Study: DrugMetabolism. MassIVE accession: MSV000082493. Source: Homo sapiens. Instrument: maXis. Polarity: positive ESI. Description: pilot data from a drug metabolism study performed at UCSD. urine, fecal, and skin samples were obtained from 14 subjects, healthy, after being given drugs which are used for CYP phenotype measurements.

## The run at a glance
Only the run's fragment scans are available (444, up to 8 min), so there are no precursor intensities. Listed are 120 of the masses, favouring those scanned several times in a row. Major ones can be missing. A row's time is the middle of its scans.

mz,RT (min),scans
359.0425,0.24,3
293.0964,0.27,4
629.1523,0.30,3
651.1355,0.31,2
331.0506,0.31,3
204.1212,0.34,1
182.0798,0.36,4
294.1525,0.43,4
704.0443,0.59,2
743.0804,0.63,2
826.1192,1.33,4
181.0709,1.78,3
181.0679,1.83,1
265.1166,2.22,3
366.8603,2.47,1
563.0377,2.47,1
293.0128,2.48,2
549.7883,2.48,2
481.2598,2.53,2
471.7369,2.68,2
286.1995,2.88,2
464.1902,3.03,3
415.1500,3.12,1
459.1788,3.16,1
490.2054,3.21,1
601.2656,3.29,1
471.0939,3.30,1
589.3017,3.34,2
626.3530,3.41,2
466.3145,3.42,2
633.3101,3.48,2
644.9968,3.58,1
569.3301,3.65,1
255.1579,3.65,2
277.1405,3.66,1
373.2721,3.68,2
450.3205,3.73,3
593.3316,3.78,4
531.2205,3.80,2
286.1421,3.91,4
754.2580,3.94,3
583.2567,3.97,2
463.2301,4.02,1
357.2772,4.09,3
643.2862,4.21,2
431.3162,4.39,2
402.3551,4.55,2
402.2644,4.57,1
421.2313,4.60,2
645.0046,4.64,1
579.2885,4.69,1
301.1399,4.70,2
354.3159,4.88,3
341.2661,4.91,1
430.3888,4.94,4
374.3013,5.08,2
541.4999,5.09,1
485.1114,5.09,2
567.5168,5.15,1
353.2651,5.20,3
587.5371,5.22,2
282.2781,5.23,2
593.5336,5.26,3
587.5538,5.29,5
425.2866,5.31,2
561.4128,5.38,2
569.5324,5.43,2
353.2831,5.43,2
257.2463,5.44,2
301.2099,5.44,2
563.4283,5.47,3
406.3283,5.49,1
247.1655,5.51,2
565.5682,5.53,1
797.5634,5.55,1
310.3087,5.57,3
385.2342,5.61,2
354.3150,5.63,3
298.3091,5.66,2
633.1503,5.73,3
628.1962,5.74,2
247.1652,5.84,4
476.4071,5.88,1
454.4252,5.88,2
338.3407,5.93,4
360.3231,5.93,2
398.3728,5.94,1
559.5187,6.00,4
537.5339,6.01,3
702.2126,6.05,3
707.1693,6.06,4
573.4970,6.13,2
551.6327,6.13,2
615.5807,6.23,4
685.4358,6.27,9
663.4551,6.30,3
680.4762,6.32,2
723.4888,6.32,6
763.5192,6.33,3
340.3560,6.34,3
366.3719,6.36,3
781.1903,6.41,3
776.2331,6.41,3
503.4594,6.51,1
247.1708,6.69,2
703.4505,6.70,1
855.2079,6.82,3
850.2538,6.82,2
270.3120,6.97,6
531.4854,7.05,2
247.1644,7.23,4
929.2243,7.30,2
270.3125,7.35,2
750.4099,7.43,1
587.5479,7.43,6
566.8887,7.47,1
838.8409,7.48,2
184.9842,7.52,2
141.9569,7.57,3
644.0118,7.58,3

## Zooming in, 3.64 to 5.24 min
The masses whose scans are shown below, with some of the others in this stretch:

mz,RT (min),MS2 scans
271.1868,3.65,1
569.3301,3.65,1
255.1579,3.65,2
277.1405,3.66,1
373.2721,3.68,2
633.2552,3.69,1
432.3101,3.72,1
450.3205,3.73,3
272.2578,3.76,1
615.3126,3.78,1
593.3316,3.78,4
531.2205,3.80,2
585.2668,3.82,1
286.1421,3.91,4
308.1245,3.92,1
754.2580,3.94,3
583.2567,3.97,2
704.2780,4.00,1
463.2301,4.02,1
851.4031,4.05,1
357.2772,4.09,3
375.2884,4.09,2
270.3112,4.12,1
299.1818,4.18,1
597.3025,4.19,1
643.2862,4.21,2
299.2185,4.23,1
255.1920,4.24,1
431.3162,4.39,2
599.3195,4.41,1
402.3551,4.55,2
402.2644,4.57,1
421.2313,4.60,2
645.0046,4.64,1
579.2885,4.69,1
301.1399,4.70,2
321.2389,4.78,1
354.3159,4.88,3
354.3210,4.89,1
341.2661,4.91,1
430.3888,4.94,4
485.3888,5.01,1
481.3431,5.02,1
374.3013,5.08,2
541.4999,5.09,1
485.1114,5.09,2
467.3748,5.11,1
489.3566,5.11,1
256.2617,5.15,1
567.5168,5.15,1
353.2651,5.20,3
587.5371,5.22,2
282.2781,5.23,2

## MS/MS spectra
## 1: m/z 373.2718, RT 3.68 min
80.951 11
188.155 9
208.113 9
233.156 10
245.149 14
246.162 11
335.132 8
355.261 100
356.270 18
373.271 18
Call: Ion C24H37O3+, likely [M+H]+ of C24H36O3; structure open. (p = 0.74).
Annotated peaks:
  m/z 373.271 C24H37O3+ (precursor)
  m/z 355.261 C24H35O2+ loss of H2O
Possible structures for C24H40O5 [M+H-2H2O]+ (probability):
  Muricholic acid, CC(CCC(=O)O)C1CCC2C3C(O)C(O)C4CC(O)CCC4(C)C3CCC12C (10%)
  something else (90%)

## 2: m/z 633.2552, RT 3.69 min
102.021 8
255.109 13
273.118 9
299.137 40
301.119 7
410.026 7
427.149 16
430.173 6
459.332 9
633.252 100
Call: Ion formula probably C33H37N4O9+. This spectrum alone may not be enough to confirm it. (p = 0.67).
Annotated peaks:
  m/z 633.252 C33H37N4O9+ (precursor)
  m/z 430.173 C25H24N3O4+
  m/z 299.137 C17H19N2O3+

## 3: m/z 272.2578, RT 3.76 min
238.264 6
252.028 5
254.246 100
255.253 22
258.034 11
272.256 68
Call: Ion C16H34NO2+, likely [M+H]+ of C16H33NO2; structure open. (p = 0.72).
Annotated peaks:
  m/z 272.256 C16H34NO2+ (precursor)
  m/z 254.246 C16H32NO+ loss of H2O
Possible structures for C16H33NO2 [M+H]+ (probability):
  3-dehydrohexadecasphinganine, CCCCCCCCCCCCCC(=O)C(N)CO (27%)
  N-decyl-5-hydroxyhexanamide, CCCCCCCCCCNC(=O)CCCC(C)O (3%)
  something else (70%)

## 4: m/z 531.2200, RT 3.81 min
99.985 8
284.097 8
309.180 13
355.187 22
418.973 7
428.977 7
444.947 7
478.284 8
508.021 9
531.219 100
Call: Ion formula probably C26H36NaO10+.

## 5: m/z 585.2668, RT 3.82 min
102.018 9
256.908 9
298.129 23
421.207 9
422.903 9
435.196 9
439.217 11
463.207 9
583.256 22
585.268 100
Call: Ion formula probably C33H37N4O6+. A better scan would help confirm this.

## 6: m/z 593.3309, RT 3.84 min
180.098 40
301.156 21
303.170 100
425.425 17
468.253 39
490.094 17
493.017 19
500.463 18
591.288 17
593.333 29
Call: Ion C33H45N4O6+, likely [M+H]+ of C33H44N4O6; structure open. Some main peaks are unassigned, so the spectrum may be mixed.

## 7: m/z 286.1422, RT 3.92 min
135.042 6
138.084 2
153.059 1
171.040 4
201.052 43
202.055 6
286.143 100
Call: Ion formula C17H20NO3+; adduct and structure open. A better scan would help confirm this. (p = 0.96).
Annotated peaks:
  m/z 286.143 C17H20NO3+ (precursor)
  m/z 201.052 C12H9O3+ loss of C5H11N

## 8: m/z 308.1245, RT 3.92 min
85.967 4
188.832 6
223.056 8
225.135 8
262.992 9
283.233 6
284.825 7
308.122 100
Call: Ion formula C17H19NNaO3+; adduct and structure open. Another ion of the same compound would help confirm this.

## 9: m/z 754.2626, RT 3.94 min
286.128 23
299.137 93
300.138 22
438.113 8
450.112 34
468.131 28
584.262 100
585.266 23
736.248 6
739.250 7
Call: Ion formula probably C36H41N7NaO8S+. (p = 0.53).
Annotated peaks:
  m/z 736.248 C36H39N7NaO7S+ loss of H2O
Possible structures for C36H41N7O8S [M+Na]+ (probability):
  CCOC(=O)c1cnc(SC)nc1NC=C(NC(=O)c1ccccc1)C(=O)NC(C)C(=O)N1CCCC1C(=O)NC(Cc1ccccc1)C(=O)OC (15%)
  something else (85%)

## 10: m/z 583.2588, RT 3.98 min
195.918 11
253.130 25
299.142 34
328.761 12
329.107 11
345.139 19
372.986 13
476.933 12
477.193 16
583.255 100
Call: Ion formula probably C33H35N4O6+. A better scan would help confirm this.

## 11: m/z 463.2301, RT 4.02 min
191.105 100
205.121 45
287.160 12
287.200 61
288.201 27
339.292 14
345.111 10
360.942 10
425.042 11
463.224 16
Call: Ion formula probably C25H35O8+. A better scan would help confirm this. (p = 0.81).
Annotated peaks:
  m/z 287.200 C19H27O2+ loss of C6H8O6
  m/z 287.160 C18H23O3+ loss of C7H12O5
  m/z 205.121 C13H17O2+
  m/z 191.105 C12H15O2+

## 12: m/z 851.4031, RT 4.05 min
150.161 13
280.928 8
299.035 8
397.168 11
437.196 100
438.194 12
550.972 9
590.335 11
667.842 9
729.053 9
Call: Ion formula probably C48H60NaO12+. A better scan would help confirm this. (p = 0.77)

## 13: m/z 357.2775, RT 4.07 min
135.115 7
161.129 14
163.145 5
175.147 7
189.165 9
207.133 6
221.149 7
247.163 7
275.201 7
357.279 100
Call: Ion formula C24H37O2+; adduct and structure open.

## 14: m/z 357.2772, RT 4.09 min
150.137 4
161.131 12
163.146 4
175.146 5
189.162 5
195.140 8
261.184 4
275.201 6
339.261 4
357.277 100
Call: Ion formula probably C24H37O2+. (p = 0.80).
Annotated peaks:
  m/z 357.277 C24H37O2+ (precursor)
  m/z 275.201 C18H27O2+ loss of C6H10
  m/z 261.184 C17H25O2+ loss of C7H12
  m/z 189.162 C14H21+ loss of C10H16O2
  m/z 175.146 C13H19+ loss of C11H18O2
  m/z 163.146 C12H19+ loss of C12H18O2
  m/z 161.131 C12H17+ loss of C12H20O2

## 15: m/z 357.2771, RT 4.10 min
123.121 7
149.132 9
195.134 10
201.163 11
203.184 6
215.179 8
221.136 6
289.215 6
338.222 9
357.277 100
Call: Ion formula probably C24H37O2+.

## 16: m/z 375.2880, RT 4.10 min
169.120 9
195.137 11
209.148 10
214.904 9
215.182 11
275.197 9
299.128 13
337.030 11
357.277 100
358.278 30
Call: Ion C24H39O3+, likely [M+H]+ of C24H38O3; structure open. (p = 0.79).
Annotated peaks:
  m/z 357.277 C24H37O2+ loss of H2O
  m/z 275.197 C18H27O2+ loss of C6H12O
  m/z 195.137 C12H19O2+ loss of C12H20O
  m/z 169.120 C10H17O2+

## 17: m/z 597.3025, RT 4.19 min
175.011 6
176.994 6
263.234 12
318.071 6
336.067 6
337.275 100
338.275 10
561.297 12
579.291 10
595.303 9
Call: A weak lead: LPI 18:2, C27H49O12P, [M+H]+. (p = 0.58).
Annotated peaks:
  m/z 579.291 C27H48O11P+ loss of H2O
  m/z 337.275 C21H37O3+
  m/z 263.234 C18H31O+
  m/z 176.994 C5H6O5P+

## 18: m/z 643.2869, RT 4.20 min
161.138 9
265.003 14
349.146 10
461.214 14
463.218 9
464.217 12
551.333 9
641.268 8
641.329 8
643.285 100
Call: Losses from the precursor: C6H12O6 to 463.218.

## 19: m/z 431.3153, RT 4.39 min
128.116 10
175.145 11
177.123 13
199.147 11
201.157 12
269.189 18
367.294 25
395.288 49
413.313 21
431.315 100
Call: Ion formula probably C27H43O4+.

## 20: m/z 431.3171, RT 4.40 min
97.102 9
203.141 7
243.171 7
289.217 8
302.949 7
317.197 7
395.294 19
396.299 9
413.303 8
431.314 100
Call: Ion formula probably C27H43O4+.

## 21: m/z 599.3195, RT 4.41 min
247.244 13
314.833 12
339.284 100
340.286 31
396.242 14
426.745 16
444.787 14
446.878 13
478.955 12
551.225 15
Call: Ion formula probably C27H52O12P+. A better scan would help confirm this.

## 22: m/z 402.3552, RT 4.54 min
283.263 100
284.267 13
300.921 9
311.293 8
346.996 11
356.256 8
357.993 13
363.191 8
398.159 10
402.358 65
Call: [M]+ of C23H48NO4; a weak lead is 2-hexadecanoyloxyethyl-bis(2-hydroxyethyl)-methylazanium, CCCCCCCCCCCCCCCC(=O)OCC[N+](C)(CCO)CCO or something close to it. A better scan would help confirm this. (p = 0.64).
Annotated peaks:
  m/z 402.358 C23H48NO4+ (precursor)
  m/z 311.293 C20H39O2+ loss of C3H9NO2
  m/z 283.263 C18H35O2+ loss of C5H13NO2

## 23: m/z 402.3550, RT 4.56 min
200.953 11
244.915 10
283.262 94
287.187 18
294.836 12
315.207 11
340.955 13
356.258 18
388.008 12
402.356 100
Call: Ion formula C23H48NO4+; adduct and structure open. A better scan would help confirm this.

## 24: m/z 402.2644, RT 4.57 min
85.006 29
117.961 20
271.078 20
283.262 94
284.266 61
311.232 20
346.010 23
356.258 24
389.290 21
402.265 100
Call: Ion formula probably C24H36NO4+. A better scan would help confirm this.

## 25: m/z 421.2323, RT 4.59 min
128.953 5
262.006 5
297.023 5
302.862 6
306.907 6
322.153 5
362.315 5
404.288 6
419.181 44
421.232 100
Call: Ion formula C18H39NaO7P+; adduct and structure open. A better scan would help confirm this.

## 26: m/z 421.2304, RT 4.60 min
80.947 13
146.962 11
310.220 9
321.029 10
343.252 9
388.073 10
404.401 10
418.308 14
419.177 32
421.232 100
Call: Ion formula C18H39NaO7P+; adduct and structure open. A better scan would help confirm this.

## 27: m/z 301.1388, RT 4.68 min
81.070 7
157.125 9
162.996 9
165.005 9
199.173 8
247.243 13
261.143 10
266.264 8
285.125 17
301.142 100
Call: Ion formula probably C16H22NaO4+. A better scan would help confirm this.

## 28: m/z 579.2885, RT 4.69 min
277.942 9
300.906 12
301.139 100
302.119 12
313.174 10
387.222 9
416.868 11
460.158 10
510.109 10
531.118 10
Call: Ion formula probably C32H44NaO8+. A better scan would help confirm this. (p = 0.85).
Annotated peaks:
  m/z 313.174 C18H26NaO3+
  m/z 301.139 C16H22NaO4+

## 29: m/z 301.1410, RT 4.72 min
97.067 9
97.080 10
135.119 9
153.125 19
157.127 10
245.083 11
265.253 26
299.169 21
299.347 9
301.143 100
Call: Ion formula probably C16H22NaO4+. A better scan would help confirm this.

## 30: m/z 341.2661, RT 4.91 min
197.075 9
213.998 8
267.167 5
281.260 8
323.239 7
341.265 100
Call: Ion formula C18H38NaO4+; adduct and structure open. Another ion of the same compound would help confirm this.

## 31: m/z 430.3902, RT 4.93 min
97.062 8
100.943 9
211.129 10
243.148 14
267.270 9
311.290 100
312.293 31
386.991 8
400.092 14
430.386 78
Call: Ion formula probably C25H52NO4+. A better scan would help confirm this. (p = 0.76).
Annotated peaks:
  m/z 430.386 C25H52NO4+ (precursor)
  m/z 311.290 C20H39O2+ loss of C5H13NO2
  m/z 267.270 C18H35O+ loss of C7H17NO3

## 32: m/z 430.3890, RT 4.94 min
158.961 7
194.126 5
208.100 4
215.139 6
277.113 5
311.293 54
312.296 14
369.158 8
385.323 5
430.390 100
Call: Ion formula probably C25H52NO4+. (p = 0.53).
Annotated peaks:
  m/z 430.390 C25H52NO4+ (precursor)
  m/z 311.293 C20H39O2+ loss of C5H13NO2

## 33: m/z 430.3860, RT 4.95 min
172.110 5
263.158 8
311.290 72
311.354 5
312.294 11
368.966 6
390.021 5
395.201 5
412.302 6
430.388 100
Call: Ion formula probably C25H52NO4+. A better scan would help confirm this. (p = 0.76).
Annotated peaks:
  m/z 430.388 C25H52NO4+ (precursor)
  m/z 311.290 C20H39O2+ loss of C5H13NO2

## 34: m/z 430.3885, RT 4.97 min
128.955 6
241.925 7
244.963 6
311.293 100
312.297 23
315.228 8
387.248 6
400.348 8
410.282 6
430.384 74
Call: Ion formula probably C25H52NO4+. (p = 0.55).
Annotated peaks:
  m/z 430.384 C25H52NO4+ (precursor)
  m/z 311.293 C20H39O2+ loss of C5H13NO2

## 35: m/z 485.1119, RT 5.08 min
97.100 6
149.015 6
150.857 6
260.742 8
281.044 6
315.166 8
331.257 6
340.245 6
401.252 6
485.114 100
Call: Ion formula probably C23H21F3N2NaO3S+. Another ion of the same compound would help confirm this.

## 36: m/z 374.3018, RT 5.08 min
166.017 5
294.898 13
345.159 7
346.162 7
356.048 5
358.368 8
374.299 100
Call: Ion formula C22H41NNaO2+; adduct and structure open. Another ion of the same compound would help confirm this.

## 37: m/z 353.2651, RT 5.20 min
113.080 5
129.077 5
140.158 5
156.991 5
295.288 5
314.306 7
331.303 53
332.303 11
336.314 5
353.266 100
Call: Ion formula probably C19H38NaO4+. Another ion of the same compound would help confirm this.

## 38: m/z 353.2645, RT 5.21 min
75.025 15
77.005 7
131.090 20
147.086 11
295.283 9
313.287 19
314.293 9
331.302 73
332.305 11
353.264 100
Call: Ion formula probably C19H38NaO4+. Another ion of the same compound would help confirm this. Some main peaks are unassigned, so the spectrum may be mixed.

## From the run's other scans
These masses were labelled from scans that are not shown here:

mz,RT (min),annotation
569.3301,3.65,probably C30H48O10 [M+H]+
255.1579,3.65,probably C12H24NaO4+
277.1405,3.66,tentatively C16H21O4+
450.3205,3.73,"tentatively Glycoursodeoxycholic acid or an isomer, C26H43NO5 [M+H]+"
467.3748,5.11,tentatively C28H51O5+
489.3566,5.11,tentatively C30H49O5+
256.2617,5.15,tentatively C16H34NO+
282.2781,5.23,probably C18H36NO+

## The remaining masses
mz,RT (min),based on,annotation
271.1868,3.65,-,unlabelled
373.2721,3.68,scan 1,probably C24H36O3 [M+H]+
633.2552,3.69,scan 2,tentatively C33H37N4O9+
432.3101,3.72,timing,probably [M+H-H2O]+ of the molecule that gives 450.3205 (tentatively Glycoursodeoxycholic acid or an isomer)
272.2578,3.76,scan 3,probably C16H33NO2 [M+H]+
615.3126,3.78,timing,probably [M+Na]+ of the molecule that gives 593.3316 (C33H44N4O6)
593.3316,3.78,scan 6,probably C33H44N4O6 [M+H]+ (the spectrum may be mixed)
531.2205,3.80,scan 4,tentatively C26H36NaO10+
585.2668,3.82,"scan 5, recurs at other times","tentatively C33H37N4O6+ (perhaps background, or a peak's tail)"
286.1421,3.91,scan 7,probably C17H20NO3+
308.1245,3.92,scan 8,probably C17H19NNaO3+
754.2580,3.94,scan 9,tentatively C36H41N7NaO8S+
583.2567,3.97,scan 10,tentatively C33H35N4O6+
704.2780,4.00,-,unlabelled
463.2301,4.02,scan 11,tentatively C25H35O8+
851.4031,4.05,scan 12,tentatively C48H60NaO12+
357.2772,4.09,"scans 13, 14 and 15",probably C24H37O2+
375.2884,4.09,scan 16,probably C24H38O3 [M+H]+
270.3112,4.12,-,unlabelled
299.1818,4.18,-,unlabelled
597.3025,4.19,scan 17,"tentatively LPI 18:2, C27H49O12P [M+H]+"
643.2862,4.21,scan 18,unlabelled
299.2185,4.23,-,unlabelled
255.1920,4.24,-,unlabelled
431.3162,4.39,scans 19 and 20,tentatively C27H43O4+
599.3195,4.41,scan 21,tentatively C27H52O12P+
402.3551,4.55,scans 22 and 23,"tentatively 2-hexadecanoyloxyethyl-bis(2-hydroxyethyl)-methylazanium or an isomer, C23H48NO4 [M]+, usually a lab contaminant"
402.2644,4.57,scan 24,tentatively C24H36NO4+
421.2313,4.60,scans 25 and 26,probably C18H39NaO7P+
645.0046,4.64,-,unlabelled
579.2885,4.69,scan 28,tentatively C32H44NaO8+
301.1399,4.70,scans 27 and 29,tentatively C16H22NaO4+
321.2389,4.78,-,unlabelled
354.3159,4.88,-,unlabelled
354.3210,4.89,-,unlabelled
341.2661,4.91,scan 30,probably C18H38NaO4+
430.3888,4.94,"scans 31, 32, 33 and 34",tentatively C25H52NO4+
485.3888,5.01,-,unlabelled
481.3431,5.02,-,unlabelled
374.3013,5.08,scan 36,probably C22H41NNaO2+
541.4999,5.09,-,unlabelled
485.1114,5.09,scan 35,tentatively C23H21F3N2NaO3S+
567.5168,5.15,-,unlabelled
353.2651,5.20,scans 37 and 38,tentatively C19H38NaO4+
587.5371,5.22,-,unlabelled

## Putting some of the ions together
- At 3.73 min, 2 masses probably come from one molecule, tentatively Glycoursodeoxycholic acid or an isomer (C26H43NO5): 450.3205 [M+H]+ and 432.3101 [M+H-H2O]+.
- At 3.78 min, 2 masses probably come from one molecule, C33H44N4O6: 593.3316 [M+H]+ and 615.3126 [M+Na]+.